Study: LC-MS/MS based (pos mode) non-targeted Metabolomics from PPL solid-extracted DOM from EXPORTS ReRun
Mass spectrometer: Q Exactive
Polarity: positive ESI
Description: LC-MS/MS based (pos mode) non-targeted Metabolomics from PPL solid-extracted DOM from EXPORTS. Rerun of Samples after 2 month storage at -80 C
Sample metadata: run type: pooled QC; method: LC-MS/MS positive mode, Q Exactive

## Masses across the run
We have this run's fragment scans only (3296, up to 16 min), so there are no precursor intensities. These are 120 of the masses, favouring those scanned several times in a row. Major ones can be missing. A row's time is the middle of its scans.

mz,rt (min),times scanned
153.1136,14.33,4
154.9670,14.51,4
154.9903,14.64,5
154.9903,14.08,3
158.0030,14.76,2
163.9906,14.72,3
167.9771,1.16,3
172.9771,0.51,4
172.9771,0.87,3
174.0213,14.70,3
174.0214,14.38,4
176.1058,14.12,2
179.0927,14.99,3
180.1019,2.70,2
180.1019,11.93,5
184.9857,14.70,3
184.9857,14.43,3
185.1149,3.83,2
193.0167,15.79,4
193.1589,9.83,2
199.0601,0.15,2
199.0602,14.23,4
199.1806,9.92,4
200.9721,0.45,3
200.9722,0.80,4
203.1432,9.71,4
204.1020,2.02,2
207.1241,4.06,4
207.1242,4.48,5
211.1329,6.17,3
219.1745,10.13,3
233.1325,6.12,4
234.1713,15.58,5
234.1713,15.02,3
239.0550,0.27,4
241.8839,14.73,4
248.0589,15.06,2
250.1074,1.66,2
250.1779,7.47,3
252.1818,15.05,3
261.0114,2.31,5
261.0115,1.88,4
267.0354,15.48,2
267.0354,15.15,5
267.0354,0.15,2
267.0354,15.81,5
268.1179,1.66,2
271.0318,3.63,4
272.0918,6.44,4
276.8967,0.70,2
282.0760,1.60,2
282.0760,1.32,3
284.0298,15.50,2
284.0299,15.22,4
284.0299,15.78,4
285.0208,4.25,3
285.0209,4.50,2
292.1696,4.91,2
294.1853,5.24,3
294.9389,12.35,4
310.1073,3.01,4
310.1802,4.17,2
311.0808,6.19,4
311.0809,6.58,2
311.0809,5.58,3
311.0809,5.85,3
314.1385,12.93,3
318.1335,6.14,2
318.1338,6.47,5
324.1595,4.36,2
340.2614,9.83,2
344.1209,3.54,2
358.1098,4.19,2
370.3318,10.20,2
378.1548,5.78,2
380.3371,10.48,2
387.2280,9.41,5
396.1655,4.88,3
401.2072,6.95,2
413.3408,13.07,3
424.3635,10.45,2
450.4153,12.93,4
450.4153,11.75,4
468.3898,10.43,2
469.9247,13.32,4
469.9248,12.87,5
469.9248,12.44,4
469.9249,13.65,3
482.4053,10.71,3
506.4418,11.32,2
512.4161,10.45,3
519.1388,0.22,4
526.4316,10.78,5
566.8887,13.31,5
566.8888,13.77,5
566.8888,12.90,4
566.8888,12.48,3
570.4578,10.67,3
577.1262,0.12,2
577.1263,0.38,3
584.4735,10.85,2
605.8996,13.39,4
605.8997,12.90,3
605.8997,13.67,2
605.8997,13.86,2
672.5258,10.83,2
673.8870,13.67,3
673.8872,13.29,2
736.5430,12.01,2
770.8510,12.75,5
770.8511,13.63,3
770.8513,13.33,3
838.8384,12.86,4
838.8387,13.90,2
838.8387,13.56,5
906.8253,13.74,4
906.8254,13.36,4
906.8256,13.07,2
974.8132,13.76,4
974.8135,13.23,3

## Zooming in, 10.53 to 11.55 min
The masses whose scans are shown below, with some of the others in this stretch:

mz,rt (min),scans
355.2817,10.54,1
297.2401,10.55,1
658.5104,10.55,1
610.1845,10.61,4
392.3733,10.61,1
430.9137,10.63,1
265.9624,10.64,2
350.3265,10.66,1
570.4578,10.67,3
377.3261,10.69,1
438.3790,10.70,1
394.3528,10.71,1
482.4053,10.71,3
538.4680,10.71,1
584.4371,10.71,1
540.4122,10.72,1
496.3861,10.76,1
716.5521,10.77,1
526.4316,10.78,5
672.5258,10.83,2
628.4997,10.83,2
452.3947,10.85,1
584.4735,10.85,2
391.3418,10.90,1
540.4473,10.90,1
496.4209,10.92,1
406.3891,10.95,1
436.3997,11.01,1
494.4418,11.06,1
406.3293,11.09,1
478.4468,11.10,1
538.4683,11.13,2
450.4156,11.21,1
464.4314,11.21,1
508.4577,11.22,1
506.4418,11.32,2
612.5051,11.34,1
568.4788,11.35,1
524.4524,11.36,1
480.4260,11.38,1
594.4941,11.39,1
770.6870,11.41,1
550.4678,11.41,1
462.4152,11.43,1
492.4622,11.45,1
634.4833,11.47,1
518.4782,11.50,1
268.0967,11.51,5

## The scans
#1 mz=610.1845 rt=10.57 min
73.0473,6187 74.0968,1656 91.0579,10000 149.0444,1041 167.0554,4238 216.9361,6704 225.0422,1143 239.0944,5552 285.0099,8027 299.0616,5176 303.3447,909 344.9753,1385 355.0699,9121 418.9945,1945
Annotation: Reads as siloxane background ion.

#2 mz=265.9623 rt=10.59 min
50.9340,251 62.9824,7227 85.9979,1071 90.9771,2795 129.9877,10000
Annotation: Reads as inorganic or metal-containing ion.

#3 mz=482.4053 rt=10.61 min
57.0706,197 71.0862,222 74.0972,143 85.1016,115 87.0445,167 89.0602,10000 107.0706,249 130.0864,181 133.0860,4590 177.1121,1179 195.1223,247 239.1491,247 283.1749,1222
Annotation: Likely formula C25H52O7 ([M+NH4]+, ion C25H56NO7+). Likely class: Organooxygen compounds.
Ranked candidates for C25H52O7 [M+NH4]+:
  CCCCCCCCCCCCCOCCOCCOCCOCCOCCOCCO (27%)
  CCCCCCCCCCCC(C)OCCOCCOCCOCCOCCOCCO (in silico) (8%)
  none of these (65%)

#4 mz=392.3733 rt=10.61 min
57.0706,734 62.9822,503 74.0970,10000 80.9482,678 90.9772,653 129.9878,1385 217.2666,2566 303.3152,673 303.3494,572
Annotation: Formula: undetermined. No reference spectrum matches.

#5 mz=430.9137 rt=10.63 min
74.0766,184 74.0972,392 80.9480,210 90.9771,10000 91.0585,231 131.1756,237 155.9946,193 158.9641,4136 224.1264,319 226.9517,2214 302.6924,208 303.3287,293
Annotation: Reads as salt cluster ion.

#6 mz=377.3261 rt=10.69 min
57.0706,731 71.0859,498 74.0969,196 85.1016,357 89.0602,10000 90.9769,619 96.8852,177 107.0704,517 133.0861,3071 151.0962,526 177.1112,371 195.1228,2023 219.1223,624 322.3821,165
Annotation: [M+H]+ of C21H44O5; a weak lead is 2-[2-[2-(2-tridecoxyethoxy)ethoxy]ethoxy]ethanol, CCCCCCCCCCCCCOCCOCCOCCOCCO or something close to it.

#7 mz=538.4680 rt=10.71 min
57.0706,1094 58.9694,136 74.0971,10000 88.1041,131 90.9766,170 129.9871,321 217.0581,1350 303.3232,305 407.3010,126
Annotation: Formula: undetermined. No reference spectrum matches.

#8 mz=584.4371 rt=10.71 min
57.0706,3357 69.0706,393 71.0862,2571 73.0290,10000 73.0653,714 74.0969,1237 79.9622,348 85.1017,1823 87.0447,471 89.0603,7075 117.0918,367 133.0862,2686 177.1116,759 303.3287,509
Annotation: Likely formula C29H58O10 ([M+NH4]+, ion C29H62NO10+). Likely class: Carboxylic acids and derivatives.
Ranked candidates for C29H58O10 [M+NH4]+:
  CCCCCCCCCCCC1OCC(COCCOCCOCCOCCOCCOCCOCCO)O1 (7%)
  CCCCCCCCCCCCOCCOCCOCCOCCOCCOCCOCCOCCOC=O (in silico) (6%)
  CCCCCCCCCCOCCOCCOCCOCCOCCOCCOCCOCCC(=O)OCC (4%)
  none of these (83%)

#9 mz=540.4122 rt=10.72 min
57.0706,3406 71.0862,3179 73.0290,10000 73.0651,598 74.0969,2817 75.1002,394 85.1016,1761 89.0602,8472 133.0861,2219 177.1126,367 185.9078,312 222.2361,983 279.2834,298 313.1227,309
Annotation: The ion is C27H58NO9+. Likely class: Carboxylic acids and derivatives.

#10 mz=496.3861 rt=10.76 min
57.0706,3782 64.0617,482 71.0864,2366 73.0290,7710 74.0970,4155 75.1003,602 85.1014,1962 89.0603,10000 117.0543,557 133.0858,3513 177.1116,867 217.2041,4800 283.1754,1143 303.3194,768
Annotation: Best ion formula, uncertain: C25H54NO8+. This scan alone may not settle the call.

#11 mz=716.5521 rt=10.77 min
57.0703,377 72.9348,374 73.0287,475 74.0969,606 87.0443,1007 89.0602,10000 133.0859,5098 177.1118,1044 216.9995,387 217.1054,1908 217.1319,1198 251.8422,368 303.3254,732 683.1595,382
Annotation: [M+NH4]+ of C36H74O12; a weak lead is CCCCCCCCCCCCCCOCCOCCOCCOCCOCCOCCOCCOCCOCCOCCOCCO or something close to it.

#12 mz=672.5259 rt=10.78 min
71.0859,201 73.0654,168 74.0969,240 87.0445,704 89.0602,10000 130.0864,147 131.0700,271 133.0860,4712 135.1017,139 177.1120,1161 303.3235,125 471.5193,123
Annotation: Likely CCCCCCCCCCCCCCOCCOCCOCCOCCOCCOCCOCCOCCOCCOCCO or a close isomer (C34H70O11, [M+NH4]+).

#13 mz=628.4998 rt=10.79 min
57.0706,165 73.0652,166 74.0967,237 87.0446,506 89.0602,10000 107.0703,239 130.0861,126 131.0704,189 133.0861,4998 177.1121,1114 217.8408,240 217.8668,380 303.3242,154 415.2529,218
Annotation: [M+NH4]+ of C32H66O10; a weak lead is CCCCCCCCCCCCCCOCCOCCOCCOCCOCCOCCOCCOCCOCCO or something close to it. Likely class: Organooxygen compounds.

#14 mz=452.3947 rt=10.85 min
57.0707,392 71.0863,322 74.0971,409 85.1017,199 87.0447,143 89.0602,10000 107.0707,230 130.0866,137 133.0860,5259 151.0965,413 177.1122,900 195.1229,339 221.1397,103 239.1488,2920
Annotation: Likely CCCCCCCCCCCCCCOCCOCCOCCOCCOCCO or a close isomer (C24H50O6, [M+NH4]+). Likely class: Organooxygen compounds.

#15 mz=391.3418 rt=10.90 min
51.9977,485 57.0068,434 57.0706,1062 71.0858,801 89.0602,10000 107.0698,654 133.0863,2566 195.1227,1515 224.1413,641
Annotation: Likely 2-[2-[2-(2-tetradecoxyethoxy)ethoxy]ethoxy]ethanol, CCCCCCCCCCCCCCOCCOCCOCCOCCO or a close isomer (C22H46O5, [M+H]+). Likely class: Organooxygen compounds.

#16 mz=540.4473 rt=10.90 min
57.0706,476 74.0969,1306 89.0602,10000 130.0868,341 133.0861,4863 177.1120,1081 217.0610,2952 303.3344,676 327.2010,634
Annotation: Likely formula C28H58O8 ([M+NH4]+, ion C28H62NO8+). Likely class: Organooxygen compounds.
Ranked candidates for C28H58O8 [M+NH4]+:
  CCCCCCCCCCCCCCOCCOCCOCCOCCOCCOCCOCCO (38%)
  CCCCCCCCCCCCC(C)OCCOCCOCCOCCOCCOCCOCCO (in silico) (8%)
  none of these (54%)

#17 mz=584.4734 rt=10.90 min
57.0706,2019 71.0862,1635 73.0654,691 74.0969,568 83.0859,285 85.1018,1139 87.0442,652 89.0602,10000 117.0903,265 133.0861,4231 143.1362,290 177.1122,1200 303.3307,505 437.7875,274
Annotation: [M+NH4]+ of C30H62O9; a weak lead is CCCCCCCCCCCCCCOCCOCCOCCOCCOCCOCCOCCOCCO or something close to it. Likely class: Organooxygen compounds.

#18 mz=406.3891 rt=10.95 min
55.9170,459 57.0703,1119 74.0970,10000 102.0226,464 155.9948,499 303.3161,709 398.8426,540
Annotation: Formula: undetermined. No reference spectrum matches.

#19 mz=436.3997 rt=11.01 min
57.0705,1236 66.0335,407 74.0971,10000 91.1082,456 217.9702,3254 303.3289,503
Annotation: The ion is C24H54NO5+. Likely class: Organooxygen compounds. This scan alone may not settle the call.

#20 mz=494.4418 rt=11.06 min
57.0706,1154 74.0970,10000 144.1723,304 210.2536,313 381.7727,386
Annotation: Formula: undetermined. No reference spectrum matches.

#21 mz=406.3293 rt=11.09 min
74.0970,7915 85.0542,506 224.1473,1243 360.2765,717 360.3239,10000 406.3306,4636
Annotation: Precursor loses CH2O2 to 360.3239. Best ion formula, uncertain: C23H45NNaO3+.

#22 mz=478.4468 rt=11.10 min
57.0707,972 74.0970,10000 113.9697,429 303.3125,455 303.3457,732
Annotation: Formula: undetermined. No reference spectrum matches.

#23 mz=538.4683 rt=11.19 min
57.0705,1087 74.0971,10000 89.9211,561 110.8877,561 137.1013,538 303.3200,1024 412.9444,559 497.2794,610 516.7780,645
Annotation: Best ion formula, uncertain: C29H64NO7+. This scan alone may not settle the call.

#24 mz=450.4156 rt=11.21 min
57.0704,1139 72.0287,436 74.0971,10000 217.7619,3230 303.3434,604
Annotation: Formula: undetermined. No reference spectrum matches.

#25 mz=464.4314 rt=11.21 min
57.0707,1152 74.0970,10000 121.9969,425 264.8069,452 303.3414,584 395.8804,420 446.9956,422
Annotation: Formula: undetermined. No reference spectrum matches.

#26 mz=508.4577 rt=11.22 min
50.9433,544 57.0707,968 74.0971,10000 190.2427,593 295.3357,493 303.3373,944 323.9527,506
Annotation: Formula: undetermined. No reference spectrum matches.

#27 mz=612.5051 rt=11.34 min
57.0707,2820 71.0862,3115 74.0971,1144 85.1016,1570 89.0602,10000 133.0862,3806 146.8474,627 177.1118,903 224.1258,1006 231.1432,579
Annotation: [M+NH4]+ of C32H66O9; a weak lead is CCCCCCCCCCCCCCCCOCCOCCOCCOCCOCCOCCOCCOCCO or something close to it. Likely class: Organooxygen compounds.

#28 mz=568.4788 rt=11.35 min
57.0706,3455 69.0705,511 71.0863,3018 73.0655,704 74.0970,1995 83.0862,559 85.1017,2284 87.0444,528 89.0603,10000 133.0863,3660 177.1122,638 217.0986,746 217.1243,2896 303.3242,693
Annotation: [M+NH4]+ of C30H62O8; a weak lead is CCCCCCCCCCCCCCCCOCCOCCOCCOCCOCCOCCOCCO or something close to it. Likely class: Organooxygen compounds.

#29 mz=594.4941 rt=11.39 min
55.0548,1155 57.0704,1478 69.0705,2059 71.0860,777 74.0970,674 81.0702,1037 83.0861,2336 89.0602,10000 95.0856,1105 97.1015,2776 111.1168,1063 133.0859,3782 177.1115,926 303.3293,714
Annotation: [M+NH4]+ of C32H64O8; a weak lead is CCCCCCCCC=CCCCCCCCCOCCOCCOCCOCCOCCOCCOCCO or something close to it.

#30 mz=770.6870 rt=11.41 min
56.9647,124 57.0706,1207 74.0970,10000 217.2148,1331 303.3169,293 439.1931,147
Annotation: Formula: undetermined. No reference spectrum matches.

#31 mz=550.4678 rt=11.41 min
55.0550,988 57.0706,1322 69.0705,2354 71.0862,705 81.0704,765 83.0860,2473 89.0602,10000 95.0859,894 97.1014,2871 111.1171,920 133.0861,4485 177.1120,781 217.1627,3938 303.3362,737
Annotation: [M+NH4]+ of C30H60O7; a weak lead is CCCCCCCCC=CCCCCCCCCOCCOCCOCCOCCOCCOCCO or something close to it. Likely class: Organooxygen compounds.

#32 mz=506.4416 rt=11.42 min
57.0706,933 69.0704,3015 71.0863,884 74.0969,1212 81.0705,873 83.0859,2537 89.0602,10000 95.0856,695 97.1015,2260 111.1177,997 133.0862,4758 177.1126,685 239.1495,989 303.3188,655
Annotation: [M+NH4]+ of C28H56O6; a weak lead is CCCCCCCCC=CCCCCCCCCOCCOCCOCCOCCOCCO or something close to it. Likely class: Organooxygen compounds.

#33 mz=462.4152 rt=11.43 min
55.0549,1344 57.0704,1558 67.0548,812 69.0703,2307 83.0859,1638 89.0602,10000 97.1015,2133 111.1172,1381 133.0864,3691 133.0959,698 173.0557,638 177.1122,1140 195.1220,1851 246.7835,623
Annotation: [M+NH4]+ of C26H52O5; a weak lead is 2-[2-[2-(2-octadec-9-enoxyethoxy)ethoxy]ethoxy]ethanol, CCCCCCCCC=CCCCCCCCCOCCOCCOCCOCCO or something close to it. Likely class: Organooxygen compounds.

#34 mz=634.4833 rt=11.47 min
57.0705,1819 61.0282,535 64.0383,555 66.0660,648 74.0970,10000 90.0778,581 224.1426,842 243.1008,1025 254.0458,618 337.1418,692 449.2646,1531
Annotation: Formula: undetermined. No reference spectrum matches.

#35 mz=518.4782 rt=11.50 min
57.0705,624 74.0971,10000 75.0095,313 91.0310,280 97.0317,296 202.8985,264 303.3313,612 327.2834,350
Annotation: Candidate ion formulas, none certain: C30H64NO5+, score 0.61. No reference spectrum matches.

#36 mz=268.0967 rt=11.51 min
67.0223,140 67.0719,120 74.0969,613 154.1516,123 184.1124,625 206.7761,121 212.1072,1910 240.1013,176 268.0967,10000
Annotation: The ion is C16H14NO3+. Likely class: Coumarins and derivatives.

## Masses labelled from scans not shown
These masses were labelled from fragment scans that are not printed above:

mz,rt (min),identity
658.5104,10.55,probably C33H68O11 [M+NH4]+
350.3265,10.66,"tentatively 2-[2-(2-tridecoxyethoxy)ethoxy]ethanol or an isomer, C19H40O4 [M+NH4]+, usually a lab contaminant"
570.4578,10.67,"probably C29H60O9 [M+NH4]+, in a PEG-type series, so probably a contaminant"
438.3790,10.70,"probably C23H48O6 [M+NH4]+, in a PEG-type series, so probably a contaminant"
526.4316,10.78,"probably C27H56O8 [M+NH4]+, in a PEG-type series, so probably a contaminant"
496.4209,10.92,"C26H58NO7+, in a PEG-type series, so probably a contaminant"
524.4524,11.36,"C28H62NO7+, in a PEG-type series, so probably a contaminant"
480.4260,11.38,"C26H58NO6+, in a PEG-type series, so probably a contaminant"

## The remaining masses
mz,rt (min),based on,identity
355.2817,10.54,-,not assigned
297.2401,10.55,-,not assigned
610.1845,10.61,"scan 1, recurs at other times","probably a siloxane background ion (perhaps background, or a peak's tail)"
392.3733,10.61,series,"likely a PEG-type polymer or detergent, in a series 44.026 Da apart in neutral mass"
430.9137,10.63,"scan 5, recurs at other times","probably a salt cluster ion (perhaps background, or a peak's tail)"
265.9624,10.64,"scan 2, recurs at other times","probably an inorganic or metal-containing ion (perhaps background, or a peak's tail)"
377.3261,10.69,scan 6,"tentatively 2-[2-[2-(2-tridecoxyethoxy)ethoxy]ethoxy]ethanol or an isomer, C21H44O5 [M+H]+, usually a lab contaminant"
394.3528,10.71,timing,"probably [M+NH4]+ of the molecule that gives 377.3261 (C21H44O5), usually a lab contaminant"
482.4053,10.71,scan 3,"probably C25H52O7 [M+NH4]+, in a PEG-type series, so probably a contaminant"
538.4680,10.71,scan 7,not assigned
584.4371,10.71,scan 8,probably C29H58O10 [M+NH4]+
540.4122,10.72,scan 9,C27H58NO9+
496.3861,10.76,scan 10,tentatively C25H54NO8+
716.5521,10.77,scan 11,"tentatively CCCCCCCCCCCCCCOCCOCCOCCOCCOCCOCCOCCOCCOCCOCCOCCO or an isomer, C36H74O12 [M+NH4]+, usually a lab contaminant"
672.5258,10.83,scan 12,"likely CCCCCCCCCCCCCCOCCOCCOCCOCCOCCOCCOCCOCCOCCOCCO or an isomer, C34H70O11 [M+NH4]+, usually a lab contaminant"
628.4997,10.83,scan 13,"tentatively CCCCCCCCCCCCCCOCCOCCOCCOCCOCCOCCOCCOCCOCCO or an isomer, C32H66O10 [M+NH4]+, usually a lab contaminant"
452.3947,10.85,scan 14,"likely CCCCCCCCCCCCCCOCCOCCOCCOCCOCCO or an isomer, C24H50O6 [M+NH4]+, usually a lab contaminant"
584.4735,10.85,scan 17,"tentatively CCCCCCCCCCCCCCOCCOCCOCCOCCOCCOCCOCCOCCO or an isomer, C30H62O9 [M+NH4]+, usually a lab contaminant"
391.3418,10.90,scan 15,"likely 2-[2-[2-(2-tetradecoxyethoxy)ethoxy]ethoxy]ethanol or an isomer, C22H46O5 [M+H]+, usually a lab contaminant"
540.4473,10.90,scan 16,"probably C28H58O8 [M+NH4]+, in a PEG-type series, so probably a contaminant"
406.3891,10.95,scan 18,not assigned
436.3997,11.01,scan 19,"probably C24H54NO5+, in a PEG-type series, so probably a contaminant"
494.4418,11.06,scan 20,not assigned
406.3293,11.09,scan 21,tentatively C23H45NNaO3+
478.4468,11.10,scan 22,not assigned
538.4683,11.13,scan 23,tentatively C29H64NO7+
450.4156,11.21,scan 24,not assigned
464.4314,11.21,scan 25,not assigned
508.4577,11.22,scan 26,not assigned
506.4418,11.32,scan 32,"tentatively CCCCCCCCC=CCCCCCCCCOCCOCCOCCOCCOCCO or an isomer, C28H56O6 [M+NH4]+, usually a lab contaminant"
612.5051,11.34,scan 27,"tentatively CCCCCCCCCCCCCCCCOCCOCCOCCOCCOCCOCCOCCOCCO or an isomer, C32H66O9 [M+NH4]+, usually a lab contaminant"
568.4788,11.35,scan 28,"tentatively CCCCCCCCCCCCCCCCOCCOCCOCCOCCOCCOCCOCCO or an isomer, C30H62O8 [M+NH4]+, usually a lab contaminant"
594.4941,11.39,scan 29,"tentatively CCCCCCCCC=CCCCCCCCCOCCOCCOCCOCCOCCOCCOCCO or an isomer, C32H64O8 [M+NH4]+, usually a lab contaminant"
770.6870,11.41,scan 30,not assigned
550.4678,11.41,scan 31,"tentatively CCCCCCCCC=CCCCCCCCCOCCOCCOCCOCCOCCOCCO or an isomer, C30H60O7 [M+NH4]+, usually a lab contaminant"
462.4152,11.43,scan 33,"tentatively 2-[2-[2-(2-octadec-9-enoxyethoxy)ethoxy]ethoxy]ethanol or an isomer, C26H52O5 [M+NH4]+, usually a lab contaminant"
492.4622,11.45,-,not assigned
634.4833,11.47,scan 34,not assigned
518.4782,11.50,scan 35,not assigned
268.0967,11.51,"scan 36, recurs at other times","C16H14NO3+ (perhaps background, or a peak's tail)"

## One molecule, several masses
- At 10.69 min, 2 masses probably come from one molecule, tentatively 2-[2-[2-(2-tridecoxyethoxy)ethoxy]ethoxy]ethanol or an isomer (C21H44O5), usually a lab contaminant: 377.3261 [M+H]+ and 394.3528 [M+NH4]+.